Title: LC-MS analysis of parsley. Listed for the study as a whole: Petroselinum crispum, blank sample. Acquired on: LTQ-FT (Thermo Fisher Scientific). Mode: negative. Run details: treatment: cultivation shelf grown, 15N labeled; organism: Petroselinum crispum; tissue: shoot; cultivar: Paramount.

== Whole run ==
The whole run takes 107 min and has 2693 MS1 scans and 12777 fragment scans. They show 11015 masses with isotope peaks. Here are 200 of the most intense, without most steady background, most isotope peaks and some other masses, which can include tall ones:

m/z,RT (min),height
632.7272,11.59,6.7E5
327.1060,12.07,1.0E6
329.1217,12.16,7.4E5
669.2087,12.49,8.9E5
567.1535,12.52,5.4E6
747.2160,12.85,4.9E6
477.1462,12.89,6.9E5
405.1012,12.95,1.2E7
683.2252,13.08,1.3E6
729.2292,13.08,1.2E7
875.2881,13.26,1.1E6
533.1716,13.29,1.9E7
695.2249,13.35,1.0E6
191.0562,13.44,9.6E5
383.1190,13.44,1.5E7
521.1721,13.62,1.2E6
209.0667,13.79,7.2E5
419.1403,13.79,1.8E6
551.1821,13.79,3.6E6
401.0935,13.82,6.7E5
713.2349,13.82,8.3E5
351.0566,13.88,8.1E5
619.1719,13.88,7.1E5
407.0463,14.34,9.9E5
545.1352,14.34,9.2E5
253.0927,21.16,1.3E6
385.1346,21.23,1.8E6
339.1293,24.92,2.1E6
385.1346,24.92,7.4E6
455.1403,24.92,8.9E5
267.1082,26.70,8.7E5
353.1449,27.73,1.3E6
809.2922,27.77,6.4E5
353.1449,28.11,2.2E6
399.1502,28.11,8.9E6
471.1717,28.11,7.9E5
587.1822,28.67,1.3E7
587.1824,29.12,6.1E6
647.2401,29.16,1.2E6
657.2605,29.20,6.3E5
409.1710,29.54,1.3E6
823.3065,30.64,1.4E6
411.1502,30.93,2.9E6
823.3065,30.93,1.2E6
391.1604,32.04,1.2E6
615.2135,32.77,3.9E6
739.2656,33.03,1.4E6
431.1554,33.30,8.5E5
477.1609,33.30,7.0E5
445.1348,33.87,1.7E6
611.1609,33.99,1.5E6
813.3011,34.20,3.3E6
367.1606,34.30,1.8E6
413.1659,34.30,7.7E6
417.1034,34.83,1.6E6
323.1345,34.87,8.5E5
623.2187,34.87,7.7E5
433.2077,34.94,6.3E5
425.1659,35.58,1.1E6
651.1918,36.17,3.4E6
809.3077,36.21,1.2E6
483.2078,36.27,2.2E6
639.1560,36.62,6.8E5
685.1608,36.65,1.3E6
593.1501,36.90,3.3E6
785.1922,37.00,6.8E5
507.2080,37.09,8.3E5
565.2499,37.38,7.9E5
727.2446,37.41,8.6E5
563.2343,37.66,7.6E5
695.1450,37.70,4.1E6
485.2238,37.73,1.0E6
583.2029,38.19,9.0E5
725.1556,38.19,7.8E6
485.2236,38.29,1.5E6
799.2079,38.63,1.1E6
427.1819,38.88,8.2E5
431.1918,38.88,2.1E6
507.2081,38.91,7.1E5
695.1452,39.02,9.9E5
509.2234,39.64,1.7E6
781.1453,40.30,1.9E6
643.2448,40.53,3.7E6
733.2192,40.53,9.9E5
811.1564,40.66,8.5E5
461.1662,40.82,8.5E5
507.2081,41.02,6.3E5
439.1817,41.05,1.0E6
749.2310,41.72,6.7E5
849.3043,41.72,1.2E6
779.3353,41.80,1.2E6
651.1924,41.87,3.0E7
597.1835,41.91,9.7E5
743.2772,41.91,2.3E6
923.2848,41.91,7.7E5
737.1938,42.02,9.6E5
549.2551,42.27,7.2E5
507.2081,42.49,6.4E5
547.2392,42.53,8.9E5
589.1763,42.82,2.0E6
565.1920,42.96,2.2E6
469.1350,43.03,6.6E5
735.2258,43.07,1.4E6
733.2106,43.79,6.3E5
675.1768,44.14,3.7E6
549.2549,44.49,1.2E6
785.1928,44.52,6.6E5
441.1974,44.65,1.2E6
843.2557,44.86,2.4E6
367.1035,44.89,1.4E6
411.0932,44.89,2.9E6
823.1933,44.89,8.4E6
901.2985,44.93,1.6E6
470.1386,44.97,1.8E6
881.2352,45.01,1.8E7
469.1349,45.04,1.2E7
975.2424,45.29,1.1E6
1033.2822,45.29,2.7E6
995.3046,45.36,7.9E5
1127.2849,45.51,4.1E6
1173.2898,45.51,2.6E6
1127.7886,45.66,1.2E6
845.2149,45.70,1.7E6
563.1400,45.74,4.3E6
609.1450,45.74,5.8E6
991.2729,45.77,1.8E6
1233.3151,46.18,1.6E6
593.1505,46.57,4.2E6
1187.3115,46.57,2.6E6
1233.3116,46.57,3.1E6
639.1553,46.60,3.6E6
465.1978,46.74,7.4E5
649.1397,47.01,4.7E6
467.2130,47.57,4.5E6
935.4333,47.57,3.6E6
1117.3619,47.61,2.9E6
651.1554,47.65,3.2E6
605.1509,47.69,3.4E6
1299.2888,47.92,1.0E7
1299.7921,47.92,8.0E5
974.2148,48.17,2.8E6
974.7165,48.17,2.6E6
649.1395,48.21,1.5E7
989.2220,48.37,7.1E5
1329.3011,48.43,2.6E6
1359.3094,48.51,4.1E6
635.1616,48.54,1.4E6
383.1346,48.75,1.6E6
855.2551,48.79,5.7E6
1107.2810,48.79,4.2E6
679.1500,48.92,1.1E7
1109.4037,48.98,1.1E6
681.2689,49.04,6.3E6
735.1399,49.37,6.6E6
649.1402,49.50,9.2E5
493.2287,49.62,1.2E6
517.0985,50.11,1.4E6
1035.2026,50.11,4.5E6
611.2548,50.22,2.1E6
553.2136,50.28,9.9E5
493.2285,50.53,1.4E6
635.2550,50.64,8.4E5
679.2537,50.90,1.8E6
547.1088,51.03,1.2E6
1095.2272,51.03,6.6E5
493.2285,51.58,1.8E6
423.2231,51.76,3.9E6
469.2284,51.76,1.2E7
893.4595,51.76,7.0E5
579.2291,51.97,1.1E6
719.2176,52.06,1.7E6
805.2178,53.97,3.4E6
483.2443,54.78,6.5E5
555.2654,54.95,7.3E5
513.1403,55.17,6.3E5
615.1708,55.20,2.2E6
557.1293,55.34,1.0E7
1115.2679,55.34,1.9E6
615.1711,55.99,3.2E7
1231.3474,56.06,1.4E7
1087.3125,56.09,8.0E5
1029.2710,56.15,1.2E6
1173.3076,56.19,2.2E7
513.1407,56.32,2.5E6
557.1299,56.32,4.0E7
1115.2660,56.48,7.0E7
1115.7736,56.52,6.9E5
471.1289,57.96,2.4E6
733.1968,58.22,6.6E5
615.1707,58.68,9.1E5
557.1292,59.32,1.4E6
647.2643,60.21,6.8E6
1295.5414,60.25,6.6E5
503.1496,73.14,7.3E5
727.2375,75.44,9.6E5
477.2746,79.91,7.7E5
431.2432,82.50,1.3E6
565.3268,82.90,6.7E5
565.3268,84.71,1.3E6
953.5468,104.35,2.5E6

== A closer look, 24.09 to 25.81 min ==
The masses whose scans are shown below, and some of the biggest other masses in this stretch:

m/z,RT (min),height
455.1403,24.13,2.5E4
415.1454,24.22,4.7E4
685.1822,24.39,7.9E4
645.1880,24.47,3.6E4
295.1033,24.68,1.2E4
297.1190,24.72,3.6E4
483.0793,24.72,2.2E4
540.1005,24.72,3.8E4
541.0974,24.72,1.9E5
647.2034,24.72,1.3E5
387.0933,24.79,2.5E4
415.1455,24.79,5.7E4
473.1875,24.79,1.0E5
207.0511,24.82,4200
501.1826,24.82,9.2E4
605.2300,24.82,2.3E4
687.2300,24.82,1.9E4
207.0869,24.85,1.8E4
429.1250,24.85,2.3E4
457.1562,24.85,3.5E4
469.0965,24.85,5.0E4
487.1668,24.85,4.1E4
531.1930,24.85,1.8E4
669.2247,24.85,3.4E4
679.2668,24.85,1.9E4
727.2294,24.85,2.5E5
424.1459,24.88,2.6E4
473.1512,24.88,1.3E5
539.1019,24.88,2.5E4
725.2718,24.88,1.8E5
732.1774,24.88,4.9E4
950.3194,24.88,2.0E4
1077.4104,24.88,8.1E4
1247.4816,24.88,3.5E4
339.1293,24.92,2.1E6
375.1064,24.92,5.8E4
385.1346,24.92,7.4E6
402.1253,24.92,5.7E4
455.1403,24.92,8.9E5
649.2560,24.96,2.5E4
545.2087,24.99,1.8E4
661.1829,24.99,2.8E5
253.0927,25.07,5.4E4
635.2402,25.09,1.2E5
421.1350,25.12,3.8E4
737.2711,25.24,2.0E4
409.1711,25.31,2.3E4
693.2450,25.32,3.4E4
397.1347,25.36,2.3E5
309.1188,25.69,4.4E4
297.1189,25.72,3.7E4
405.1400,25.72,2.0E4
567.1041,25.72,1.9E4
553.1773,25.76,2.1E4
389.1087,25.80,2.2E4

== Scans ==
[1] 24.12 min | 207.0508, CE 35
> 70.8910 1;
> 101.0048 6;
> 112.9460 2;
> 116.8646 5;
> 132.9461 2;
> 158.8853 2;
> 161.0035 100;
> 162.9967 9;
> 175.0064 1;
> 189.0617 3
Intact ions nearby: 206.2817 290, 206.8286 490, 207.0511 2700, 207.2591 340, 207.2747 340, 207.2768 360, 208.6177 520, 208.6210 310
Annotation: Tentative composition C7H11O7-. Another ion of the same compound would help confirm this. Much of the strong signal is not assigned to this ion.

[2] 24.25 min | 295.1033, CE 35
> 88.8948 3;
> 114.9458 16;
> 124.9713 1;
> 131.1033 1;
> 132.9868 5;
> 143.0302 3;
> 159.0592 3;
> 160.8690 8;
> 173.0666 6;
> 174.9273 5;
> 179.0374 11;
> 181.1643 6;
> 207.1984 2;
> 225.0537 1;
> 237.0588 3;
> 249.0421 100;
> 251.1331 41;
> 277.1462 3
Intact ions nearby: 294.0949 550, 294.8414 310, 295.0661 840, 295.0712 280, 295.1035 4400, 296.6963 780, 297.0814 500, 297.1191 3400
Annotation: The ion is C11H19O9-. This scan alone may not settle the call. Much of the strong signal is not assigned to this ion.

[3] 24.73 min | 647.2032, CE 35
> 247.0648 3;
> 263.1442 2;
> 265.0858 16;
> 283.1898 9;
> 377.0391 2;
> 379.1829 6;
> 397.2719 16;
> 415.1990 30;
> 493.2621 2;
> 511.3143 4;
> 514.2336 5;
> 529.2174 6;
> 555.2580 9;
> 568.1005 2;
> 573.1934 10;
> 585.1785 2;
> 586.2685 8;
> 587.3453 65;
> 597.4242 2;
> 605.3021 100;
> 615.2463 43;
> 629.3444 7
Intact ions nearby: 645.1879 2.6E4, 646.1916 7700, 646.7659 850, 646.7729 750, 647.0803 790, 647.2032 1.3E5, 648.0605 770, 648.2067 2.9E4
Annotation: Tentative composition C24H39O20-. This scan alone may not settle the call. Much of the strong signal is not assigned to this ion.

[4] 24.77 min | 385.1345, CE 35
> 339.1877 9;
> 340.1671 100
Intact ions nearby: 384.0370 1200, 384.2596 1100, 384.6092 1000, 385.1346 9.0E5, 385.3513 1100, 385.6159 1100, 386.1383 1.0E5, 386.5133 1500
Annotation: The ion is C14H25O12-. Another ion of the same compound would help confirm this. Much of the strong signal is not assigned to this ion.

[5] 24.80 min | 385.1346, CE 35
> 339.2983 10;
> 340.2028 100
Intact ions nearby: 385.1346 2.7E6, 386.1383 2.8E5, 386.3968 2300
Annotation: The ion is C14H25O12-. Another ion of the same compound would help confirm this. Much of the strong signal is not assigned to this ion.

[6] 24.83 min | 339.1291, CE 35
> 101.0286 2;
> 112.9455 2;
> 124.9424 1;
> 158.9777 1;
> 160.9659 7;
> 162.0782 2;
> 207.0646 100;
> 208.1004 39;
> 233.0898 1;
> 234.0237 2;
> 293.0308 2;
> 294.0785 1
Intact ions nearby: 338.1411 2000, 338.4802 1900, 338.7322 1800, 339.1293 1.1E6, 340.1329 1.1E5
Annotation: Comes out with scan 4, and the two masses fit one molecule, C13H24O10, as [M+HCOO]- there and [M-H]- here. So this ion is probably C13H23O10-.

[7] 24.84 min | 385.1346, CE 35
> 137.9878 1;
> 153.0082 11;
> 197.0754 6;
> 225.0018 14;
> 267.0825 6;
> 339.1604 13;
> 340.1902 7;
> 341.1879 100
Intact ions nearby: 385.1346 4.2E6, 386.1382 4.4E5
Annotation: The ion is C14H25O12-. Another ion of the same compound would help confirm this. Much of the strong signal is not assigned to this ion.

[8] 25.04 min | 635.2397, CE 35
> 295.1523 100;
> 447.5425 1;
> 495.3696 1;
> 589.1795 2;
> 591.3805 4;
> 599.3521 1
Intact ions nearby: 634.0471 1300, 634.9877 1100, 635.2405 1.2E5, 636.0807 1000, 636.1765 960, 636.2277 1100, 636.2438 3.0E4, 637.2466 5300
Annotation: Tentative formulas, best first: C37H35N2O8-, score 0.20.

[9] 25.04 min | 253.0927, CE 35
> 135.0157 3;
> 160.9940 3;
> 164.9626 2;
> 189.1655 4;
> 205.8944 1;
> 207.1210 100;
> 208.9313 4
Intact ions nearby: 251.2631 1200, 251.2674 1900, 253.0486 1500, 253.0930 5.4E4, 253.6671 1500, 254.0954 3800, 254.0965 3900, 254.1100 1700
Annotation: Tentative composition C9H17O8-. Much of the strong signal is not assigned to this ion.

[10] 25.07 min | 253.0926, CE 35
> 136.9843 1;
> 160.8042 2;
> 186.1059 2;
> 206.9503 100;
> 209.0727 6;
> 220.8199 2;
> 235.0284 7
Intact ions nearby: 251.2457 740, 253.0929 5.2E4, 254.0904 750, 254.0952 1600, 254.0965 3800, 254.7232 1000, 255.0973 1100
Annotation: Tentative composition C9H17O8-. Much of the strong signal is not assigned to this ion.

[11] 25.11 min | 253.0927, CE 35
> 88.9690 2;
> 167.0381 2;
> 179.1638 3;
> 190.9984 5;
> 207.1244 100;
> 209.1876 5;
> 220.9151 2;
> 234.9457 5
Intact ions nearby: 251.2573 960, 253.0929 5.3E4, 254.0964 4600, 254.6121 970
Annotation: Tentative composition C9H17O8-. Much of the strong signal is not assigned to this ion.

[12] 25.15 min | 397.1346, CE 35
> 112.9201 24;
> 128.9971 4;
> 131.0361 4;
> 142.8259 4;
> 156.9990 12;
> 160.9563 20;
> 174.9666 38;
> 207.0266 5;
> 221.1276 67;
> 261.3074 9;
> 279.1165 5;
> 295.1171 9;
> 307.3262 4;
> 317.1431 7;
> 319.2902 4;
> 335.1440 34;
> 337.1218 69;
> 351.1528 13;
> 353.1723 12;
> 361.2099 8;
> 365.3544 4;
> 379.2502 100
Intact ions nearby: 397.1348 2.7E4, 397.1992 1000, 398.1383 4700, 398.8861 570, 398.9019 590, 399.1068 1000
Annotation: The ion is C15H25O12-. This scan alone may not settle the call. Much of the strong signal is not assigned to this ion.

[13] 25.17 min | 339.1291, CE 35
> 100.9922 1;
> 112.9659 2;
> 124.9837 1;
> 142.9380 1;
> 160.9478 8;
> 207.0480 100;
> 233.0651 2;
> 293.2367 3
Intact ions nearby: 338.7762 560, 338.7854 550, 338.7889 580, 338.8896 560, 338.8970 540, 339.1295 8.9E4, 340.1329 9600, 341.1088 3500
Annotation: This mass peaks at the same time as that of scan 4, and together they fit one molecule, C13H24O10, as [M+HCOO]- there and [M-H]- here. That would make the ion C13H23O10-.

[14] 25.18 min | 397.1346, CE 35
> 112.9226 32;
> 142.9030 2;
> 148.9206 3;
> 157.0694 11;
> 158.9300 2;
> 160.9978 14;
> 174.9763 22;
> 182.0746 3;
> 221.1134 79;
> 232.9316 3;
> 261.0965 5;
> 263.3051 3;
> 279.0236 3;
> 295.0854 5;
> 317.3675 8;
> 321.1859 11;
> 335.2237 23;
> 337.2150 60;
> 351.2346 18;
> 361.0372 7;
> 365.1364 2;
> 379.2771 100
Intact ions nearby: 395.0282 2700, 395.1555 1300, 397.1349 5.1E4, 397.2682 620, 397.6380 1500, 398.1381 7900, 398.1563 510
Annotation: The ion is C15H25O12-. This scan alone may not settle the call. Much of the strong signal is not assigned to this ion.

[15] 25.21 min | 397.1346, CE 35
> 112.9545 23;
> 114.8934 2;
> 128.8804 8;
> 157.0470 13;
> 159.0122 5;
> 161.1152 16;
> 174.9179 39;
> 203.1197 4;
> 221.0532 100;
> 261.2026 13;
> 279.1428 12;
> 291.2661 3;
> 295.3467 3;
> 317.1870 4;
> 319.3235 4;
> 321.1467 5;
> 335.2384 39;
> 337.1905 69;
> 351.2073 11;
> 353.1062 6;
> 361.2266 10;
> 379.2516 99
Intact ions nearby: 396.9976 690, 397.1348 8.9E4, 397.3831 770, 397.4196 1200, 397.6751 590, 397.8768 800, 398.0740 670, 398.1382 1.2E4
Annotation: The ion is C15H25O12-. This scan alone may not settle the call. Much of the strong signal is not assigned to this ion.

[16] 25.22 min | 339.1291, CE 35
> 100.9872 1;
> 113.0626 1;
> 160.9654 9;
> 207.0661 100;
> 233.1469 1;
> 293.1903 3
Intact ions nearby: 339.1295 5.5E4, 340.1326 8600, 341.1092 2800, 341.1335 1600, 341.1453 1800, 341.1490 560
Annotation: This mass peaks at the same time as that of scan 4, and the two masses fit one molecule, C13H24O10, as [M+HCOO]- there and [M-H]- here. So this ion is probably C13H23O10-.

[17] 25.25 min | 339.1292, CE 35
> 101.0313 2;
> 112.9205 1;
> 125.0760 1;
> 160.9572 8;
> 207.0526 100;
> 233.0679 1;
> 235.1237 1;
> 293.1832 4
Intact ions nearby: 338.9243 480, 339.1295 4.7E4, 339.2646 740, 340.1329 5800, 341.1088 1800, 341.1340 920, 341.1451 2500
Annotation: This mass peaks at the same time as that of scan 4, and together they fit one molecule, C13H24O10, as [M+HCOO]- there and [M-H]- here. The ion is then C13H23O10-.

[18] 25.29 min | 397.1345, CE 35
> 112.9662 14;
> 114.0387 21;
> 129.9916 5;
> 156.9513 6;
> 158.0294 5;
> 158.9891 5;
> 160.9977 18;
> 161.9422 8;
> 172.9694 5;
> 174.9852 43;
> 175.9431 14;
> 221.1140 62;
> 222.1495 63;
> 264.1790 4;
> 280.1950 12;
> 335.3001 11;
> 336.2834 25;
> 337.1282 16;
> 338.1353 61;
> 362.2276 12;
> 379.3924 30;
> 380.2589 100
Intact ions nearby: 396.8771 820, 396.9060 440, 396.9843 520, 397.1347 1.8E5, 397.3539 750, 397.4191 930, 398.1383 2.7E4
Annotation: The ion is C15H25O12-. This scan alone may not settle the call. Much of the strong signal is not assigned to this ion.

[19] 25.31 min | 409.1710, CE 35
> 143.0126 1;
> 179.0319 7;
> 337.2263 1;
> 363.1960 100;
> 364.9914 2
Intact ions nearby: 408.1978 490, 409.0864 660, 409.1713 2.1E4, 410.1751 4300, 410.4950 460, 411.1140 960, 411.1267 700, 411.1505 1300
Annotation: Tentative composition C17H29O11-. This scan alone may not settle the call. Much of the strong signal is not assigned to this ion.

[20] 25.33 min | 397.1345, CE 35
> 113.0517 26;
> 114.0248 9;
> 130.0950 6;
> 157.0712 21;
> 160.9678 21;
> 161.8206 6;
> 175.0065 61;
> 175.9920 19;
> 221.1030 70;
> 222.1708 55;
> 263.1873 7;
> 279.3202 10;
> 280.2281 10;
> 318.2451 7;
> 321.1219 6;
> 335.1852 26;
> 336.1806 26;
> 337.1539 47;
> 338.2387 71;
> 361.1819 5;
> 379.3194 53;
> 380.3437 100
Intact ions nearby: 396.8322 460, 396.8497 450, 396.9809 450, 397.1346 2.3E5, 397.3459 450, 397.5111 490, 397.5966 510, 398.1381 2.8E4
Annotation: Neutral losses: C6H8O6 to 221.1030. The ion is C15H25O12-. This scan alone may not settle the call. Much of the strong signal is not assigned to this ion.

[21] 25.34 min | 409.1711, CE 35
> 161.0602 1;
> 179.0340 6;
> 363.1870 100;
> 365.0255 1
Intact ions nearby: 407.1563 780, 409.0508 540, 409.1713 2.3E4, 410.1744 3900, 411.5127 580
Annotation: Tentative composition C17H29O11-. This scan alone may not settle the call. Much of the strong signal is not assigned to this ion.

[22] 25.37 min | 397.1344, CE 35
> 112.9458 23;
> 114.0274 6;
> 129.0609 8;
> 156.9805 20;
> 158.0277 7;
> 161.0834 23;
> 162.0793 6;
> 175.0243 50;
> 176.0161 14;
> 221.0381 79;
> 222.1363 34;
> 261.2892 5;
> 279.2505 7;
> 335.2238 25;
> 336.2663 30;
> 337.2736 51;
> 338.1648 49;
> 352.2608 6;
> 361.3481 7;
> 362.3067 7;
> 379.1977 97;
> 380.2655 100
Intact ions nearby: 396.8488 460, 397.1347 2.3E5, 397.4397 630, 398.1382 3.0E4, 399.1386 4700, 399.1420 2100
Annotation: The ion is C15H25O12-. This scan alone may not settle the call. Much of the strong signal is not assigned to this ion.

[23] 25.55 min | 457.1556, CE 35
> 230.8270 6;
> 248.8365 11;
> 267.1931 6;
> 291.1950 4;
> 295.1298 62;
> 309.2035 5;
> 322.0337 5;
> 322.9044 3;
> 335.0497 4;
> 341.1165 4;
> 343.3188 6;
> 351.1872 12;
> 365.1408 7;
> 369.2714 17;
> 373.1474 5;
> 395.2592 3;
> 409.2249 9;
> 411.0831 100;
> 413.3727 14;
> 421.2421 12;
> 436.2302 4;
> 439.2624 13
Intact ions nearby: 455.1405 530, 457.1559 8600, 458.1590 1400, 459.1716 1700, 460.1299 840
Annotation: Tentative composition C17H29O14-. Another ion of the same compound would help confirm this. Much of the strong signal is not assigned to this ion.

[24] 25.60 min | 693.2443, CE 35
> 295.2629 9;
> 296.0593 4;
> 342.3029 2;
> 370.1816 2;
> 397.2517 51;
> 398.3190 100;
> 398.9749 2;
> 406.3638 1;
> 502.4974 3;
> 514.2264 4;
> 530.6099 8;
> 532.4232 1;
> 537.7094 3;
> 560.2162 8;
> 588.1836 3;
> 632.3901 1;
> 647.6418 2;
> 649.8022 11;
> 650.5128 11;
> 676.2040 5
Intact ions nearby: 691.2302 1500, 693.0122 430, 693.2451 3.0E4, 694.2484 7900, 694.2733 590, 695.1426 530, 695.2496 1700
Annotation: Tentative formulas, best first: C24H46N4O15PS-, score 0.29.

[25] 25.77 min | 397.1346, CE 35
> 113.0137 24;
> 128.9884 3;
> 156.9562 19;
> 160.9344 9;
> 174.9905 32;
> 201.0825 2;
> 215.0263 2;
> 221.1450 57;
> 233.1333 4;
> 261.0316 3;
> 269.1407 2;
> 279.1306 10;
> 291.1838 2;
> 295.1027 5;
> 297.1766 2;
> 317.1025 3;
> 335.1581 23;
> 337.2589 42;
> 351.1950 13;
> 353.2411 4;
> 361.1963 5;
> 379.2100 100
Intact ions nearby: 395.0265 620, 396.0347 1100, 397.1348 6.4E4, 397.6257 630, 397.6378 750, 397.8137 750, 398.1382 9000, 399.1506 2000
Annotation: The ion is C15H25O12-. This scan alone may not settle the call. Much of the strong signal is not assigned to this ion.

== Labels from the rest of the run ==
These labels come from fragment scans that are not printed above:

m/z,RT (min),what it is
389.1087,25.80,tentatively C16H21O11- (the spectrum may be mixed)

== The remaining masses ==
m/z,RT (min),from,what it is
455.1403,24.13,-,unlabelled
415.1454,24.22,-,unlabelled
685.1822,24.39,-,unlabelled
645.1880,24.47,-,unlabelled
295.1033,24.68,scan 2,probably C11H19O9- (the spectrum may be mixed)
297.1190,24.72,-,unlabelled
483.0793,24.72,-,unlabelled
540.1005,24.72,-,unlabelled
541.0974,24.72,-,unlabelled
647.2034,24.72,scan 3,tentatively C24H39O20- (the spectrum may be mixed)
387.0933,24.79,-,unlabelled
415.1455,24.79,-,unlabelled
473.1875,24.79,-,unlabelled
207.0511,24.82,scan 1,tentatively C7H11O7- (the spectrum may be mixed)
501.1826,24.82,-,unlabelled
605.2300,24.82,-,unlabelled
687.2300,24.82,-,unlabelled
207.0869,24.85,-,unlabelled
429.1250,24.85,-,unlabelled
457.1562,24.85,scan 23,tentatively C17H29O14- (the spectrum may be mixed)
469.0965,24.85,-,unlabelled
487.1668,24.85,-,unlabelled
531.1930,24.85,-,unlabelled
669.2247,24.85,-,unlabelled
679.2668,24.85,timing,probably [2M-H]- of the molecule that gives 339.1293 (C13H24O10)
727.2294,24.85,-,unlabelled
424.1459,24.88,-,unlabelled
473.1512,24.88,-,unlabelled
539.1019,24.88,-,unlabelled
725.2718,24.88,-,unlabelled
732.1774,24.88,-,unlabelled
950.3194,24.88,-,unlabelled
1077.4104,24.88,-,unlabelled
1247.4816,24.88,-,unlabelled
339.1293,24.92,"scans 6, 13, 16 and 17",probably C13H24O10 [M-H]-
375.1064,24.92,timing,probably [M+Cl]- of the molecule that gives 339.1293 (C13H24O10)
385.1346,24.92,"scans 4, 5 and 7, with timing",probably [M+HCOO]- of the molecule that gives 339.1293 (C13H24O10)
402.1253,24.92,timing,probably [M+NO3]- of the molecule that gives 339.1293 (C13H24O10)
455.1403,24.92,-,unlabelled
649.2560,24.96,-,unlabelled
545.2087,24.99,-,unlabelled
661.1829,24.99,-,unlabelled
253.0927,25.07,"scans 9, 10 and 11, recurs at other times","tentatively C9H17O8- (the spectrum may be mixed) (perhaps background, or a peak's tail)"
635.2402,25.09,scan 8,unlabelled
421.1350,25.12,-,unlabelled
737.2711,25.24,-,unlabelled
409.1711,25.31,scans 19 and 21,tentatively C17H29O11- (the spectrum may be mixed)
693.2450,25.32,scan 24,unlabelled
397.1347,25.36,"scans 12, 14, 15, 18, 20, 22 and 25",probably C15H25O12- (the spectrum may be mixed)
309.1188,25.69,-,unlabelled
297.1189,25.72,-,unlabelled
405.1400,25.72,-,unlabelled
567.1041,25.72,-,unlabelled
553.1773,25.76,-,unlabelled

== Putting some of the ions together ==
- At 24.92 min, 5 masses probably come from one molecule, C13H24O10: 339.1293 [M-H]-, 385.1346 [M+HCOO]-, 375.1064 [M+Cl]-, 402.1253 [M+NO3]- and 679.2668 [2M-H]-.